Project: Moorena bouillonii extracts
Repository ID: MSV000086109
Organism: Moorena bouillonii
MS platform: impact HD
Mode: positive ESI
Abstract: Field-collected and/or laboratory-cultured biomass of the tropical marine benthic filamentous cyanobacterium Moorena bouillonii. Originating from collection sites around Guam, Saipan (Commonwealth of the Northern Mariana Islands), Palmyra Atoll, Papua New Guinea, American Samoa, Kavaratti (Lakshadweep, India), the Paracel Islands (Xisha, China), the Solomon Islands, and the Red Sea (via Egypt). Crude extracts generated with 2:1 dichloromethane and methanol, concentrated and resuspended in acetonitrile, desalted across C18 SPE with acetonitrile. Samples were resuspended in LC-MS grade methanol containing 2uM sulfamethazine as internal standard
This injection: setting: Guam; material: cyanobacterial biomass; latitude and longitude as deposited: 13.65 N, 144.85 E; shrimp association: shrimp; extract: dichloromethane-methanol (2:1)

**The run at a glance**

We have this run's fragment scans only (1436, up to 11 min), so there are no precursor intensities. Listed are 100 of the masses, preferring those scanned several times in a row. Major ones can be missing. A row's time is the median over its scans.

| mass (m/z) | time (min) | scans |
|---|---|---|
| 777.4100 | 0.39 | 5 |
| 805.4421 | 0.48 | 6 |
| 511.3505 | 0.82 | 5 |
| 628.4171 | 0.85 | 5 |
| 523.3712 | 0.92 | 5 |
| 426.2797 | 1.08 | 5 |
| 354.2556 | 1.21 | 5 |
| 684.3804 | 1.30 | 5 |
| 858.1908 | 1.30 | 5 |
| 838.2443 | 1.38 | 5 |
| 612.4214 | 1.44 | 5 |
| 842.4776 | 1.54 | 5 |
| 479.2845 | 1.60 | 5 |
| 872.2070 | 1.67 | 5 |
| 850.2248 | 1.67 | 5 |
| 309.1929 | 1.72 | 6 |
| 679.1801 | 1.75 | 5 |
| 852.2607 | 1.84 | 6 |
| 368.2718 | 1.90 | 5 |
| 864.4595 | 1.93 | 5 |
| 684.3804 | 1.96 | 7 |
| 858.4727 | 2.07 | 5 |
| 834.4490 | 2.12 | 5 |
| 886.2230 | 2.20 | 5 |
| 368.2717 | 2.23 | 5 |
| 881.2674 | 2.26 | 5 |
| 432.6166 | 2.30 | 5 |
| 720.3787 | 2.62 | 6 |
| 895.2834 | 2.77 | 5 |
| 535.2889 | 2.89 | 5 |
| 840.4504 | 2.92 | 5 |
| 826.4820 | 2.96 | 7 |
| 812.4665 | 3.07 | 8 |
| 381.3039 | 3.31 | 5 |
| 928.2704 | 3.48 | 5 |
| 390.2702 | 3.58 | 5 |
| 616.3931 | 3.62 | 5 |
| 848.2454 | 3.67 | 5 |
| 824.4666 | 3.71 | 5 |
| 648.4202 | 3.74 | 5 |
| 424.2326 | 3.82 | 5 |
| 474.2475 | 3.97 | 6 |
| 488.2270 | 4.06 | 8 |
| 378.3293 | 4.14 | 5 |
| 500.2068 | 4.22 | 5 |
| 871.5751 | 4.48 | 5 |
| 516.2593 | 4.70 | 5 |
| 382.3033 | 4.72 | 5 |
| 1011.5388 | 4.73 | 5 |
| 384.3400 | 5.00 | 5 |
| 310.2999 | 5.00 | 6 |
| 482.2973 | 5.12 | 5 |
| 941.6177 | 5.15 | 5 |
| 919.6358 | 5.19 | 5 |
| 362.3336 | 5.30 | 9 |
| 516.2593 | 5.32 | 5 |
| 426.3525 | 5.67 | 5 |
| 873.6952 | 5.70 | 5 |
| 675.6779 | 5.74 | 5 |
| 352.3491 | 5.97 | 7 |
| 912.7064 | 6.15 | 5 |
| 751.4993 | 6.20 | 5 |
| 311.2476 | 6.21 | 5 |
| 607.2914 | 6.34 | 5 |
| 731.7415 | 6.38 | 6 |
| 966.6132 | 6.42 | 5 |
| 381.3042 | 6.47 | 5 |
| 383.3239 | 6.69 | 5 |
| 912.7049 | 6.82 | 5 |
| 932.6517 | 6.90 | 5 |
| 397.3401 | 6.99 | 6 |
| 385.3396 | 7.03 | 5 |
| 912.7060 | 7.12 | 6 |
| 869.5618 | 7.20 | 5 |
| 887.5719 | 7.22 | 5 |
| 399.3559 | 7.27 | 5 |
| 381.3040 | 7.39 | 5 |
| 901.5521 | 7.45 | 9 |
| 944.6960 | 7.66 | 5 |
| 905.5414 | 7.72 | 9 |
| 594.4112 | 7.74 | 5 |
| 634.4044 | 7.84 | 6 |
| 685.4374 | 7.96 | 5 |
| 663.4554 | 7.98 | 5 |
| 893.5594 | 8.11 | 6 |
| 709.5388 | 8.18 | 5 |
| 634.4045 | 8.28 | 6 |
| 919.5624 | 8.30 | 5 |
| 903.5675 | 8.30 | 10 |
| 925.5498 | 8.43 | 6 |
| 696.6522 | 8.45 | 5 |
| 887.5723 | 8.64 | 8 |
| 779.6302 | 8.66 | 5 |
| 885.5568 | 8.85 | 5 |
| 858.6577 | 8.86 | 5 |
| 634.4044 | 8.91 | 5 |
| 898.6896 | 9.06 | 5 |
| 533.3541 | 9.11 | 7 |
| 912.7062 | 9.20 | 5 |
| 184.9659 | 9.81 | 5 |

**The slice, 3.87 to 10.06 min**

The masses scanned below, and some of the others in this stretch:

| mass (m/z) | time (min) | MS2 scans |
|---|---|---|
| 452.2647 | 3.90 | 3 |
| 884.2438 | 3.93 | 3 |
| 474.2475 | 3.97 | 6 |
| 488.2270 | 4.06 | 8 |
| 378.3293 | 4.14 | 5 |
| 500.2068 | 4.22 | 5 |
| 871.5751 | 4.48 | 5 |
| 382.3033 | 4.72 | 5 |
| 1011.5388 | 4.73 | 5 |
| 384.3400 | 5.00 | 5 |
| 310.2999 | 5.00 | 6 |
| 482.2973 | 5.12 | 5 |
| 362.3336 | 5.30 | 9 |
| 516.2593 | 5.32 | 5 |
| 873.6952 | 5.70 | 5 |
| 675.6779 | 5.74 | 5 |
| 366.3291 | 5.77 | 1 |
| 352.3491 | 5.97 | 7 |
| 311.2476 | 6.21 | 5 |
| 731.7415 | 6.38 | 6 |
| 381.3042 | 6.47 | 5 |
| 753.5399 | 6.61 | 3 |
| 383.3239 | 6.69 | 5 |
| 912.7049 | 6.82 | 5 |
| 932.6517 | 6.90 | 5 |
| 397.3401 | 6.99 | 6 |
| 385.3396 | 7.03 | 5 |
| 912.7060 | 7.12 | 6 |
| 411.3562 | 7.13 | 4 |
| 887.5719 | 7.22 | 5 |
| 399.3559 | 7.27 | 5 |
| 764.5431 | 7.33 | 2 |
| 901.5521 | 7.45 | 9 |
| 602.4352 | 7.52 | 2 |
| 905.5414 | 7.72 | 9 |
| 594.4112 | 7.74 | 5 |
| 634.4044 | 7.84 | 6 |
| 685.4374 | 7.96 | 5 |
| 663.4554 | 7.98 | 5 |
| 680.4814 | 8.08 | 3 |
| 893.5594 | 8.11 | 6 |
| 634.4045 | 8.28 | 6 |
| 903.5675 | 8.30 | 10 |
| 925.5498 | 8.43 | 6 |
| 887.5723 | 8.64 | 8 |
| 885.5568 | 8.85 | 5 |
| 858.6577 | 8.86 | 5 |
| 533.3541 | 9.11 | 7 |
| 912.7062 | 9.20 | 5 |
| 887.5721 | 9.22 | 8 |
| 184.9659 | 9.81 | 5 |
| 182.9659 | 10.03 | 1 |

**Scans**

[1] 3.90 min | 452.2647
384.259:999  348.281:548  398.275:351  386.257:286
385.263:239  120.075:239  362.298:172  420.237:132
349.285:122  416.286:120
Losses from the precursor: CH4O to 420.237, HCl to 416.286.

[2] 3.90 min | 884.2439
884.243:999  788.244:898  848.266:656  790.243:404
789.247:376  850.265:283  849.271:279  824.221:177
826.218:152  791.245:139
Losses from the precursor: HCl to 848.266, C2H4O2 to 824.221.

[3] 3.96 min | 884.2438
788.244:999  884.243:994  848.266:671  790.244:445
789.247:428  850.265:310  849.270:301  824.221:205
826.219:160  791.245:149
Losses from the precursor: HCl to 848.266, C2H4O2 to 824.221.

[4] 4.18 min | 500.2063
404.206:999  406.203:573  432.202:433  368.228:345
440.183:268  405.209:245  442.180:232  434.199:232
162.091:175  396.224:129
Losses from the precursor: C2H4O2 to 440.183.

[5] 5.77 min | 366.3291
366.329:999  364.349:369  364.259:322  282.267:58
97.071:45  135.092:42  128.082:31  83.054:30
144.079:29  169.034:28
By mass alone: 135.092 C8H11N2+, 128.082 C5H10N3O+.

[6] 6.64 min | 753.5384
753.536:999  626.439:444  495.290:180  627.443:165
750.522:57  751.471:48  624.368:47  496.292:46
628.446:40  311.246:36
A weak lead: PS 32:0, C38H74NO10P, [M+NH4]+.

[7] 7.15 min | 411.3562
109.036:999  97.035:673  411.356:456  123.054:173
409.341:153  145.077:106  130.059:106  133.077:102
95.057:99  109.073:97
No annotation.

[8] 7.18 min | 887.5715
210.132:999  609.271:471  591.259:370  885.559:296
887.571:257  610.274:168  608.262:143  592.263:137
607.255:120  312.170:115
Tentative composition C55H75N4O6+. Estimated probability 0.51.
Peak formulas, by exact mass: 312.170: C18H22N3O2+; 591.259: C35H35N4O5+; 607.255: C35H35N4O6+; 608.262: C35H36N4O6+•; 609.271: C35H37N4O6+; 887.571: C55H75N4O6+ precursor

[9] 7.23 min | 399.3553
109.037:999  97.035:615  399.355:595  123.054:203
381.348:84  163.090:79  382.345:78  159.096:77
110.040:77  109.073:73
Not annotated.

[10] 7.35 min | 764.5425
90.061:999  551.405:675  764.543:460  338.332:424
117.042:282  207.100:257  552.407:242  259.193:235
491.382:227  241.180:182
No confident match or formula.

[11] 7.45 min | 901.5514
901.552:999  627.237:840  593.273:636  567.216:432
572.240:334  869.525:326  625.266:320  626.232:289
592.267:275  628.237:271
Tentative composition C55H73N4O7+. The call may need more than this one scan.

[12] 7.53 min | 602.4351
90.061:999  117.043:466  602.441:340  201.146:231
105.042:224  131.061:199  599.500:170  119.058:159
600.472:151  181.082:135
By mass alone: 131.061 C8H7N2+.

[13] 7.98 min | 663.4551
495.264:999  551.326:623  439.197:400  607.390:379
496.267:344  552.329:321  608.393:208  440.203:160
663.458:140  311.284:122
Level 2: Tris(2,4-di-tert-butylphenyl)phosphate | C42H63O4P | [M+H]+ | c1(C(C)(C)C)ccc(OP(=O)(Oc2ccc(C(C)(C)C)cc2C(C)(C)C)Oc2ccc(C(C)(C)C)cc2C(C)(C)C)c(C(C)(C)C)c1. (Organic acids and derivatives / Organic phosphoric acids and derivatives).
Peak formulas, by exact mass: 495.264: C30H40O4P+; 551.326: C34H48O4P+; 607.390: C38H56O4P+ (C4H8 lost); 663.458: C42H64O4P+ precursor

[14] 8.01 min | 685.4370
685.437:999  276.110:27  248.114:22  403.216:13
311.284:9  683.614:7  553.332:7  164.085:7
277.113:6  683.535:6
Appears at about the same time as scan 13, and the two masses fit one molecule, C42H63O4P, as [M+H]+ there and [M+Na]+ here. That would make the ion C42H63NaO4P+.

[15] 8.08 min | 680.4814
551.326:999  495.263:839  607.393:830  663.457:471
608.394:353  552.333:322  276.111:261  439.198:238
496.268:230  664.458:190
Tentative composition C42H67NO4P+.

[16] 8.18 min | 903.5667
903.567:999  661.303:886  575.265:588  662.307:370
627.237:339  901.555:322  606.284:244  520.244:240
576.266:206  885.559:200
Tentative composition C55H75N4O7+. The call may need more than this one scan. Estimated probability 0.54.
Peak formulas, by exact mass: 520.244: C29H34N3O6+; 575.265: C35H35N4O4+; 661.303: C39H41N4O6+; 903.567: C55H75N4O7+ precursor

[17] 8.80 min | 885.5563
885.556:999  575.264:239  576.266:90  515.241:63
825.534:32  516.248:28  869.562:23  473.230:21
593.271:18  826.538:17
Tentative composition C55H73N4O6+. The call may need more than this one scan. Estimated probability 0.62.
Peak formulas, by exact mass: 516.248: C30H34N3O5+; 575.264: C35H35N4O4+; 825.534: C53H69N4O4+ (C2H4O2 lost); 885.556: C55H73N4O6+ precursor

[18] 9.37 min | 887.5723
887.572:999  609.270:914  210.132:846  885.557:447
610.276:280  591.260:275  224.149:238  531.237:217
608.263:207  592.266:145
Tentative composition C55H75N4O6+. Estimated probability 0.51.
Peak formulas, by exact mass: 224.149: C9H22NO5+; 531.237: C33H31N4O3+; 591.260: C35H35N4O5+; 608.263: C35H36N4O6+•; 609.270: C35H37N4O6+; 887.572: C55H75N4O6+ precursor

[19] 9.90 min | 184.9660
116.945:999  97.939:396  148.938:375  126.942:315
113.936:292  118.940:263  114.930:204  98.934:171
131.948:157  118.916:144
Reads as inorganic or metal-containing ion. Estimated probability 0.80.

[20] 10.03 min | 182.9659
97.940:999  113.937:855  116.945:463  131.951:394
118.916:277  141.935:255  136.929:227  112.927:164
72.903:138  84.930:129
Reads as inorganic or metal-containing ion. Estimated probability 0.80.

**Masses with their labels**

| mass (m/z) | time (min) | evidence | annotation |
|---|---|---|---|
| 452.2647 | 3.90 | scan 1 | unknown |
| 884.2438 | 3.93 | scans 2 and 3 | unknown |
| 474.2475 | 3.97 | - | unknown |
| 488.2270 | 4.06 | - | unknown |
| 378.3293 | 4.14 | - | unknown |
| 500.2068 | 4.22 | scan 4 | unknown |
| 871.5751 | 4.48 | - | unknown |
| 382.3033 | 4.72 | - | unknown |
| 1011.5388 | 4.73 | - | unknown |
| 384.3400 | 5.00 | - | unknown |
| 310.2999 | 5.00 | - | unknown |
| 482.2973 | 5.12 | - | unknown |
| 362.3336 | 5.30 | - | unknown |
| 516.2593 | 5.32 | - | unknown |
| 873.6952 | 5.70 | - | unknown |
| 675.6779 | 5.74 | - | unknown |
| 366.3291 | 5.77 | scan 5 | unknown |
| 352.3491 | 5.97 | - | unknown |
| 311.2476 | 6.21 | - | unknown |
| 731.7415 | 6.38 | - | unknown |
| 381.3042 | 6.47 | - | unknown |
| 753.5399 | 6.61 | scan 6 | tentatively PS 32:0, C38H74NO10P [M+NH4]+ |
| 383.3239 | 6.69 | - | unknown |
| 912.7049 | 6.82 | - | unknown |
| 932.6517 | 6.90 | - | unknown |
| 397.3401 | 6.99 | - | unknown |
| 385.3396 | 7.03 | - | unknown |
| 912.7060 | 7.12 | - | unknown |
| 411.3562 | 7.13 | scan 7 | unknown |
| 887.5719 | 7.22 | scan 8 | tentatively C55H75N4O6+ |
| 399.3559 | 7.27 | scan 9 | unknown |
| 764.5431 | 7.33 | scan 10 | unknown |
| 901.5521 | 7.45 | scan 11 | tentatively C55H73N4O7+ |
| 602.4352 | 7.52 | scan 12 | unknown |
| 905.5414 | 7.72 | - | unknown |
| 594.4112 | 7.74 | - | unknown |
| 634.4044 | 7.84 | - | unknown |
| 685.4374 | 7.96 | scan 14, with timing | probably [M+Na]+ of the molecule that gives 663.4554 (putatively Tris(2,4-di-tert-butylphenyl)phosphate), usually a lab contaminant |
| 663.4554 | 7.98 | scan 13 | putatively Tris(2,4-di-tert-butylphenyl)phosphate, C42H63O4P [M+H]+, usually a lab contaminant |
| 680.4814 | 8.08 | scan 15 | tentatively C42H67NO4P+ |
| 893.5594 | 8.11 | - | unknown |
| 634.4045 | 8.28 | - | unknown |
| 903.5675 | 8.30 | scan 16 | tentatively C55H75N4O7+ |
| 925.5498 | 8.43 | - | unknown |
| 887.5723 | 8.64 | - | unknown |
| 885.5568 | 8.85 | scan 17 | tentatively C55H73N4O6+ |
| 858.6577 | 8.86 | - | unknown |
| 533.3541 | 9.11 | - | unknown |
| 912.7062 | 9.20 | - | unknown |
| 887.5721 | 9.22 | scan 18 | tentatively C55H75N4O6+ |
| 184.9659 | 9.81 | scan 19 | probably an inorganic or metal-containing ion |
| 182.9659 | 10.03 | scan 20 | probably an inorganic or metal-containing ion |

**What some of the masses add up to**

- At 7.98 min, 2 masses probably come from one molecule, putatively Tris(2,4-di-tert-butylphenyl)phosphate (C42H63O4P), usually a lab contaminant: 663.4554 [M+H]+ and 685.4374 [M+Na]+.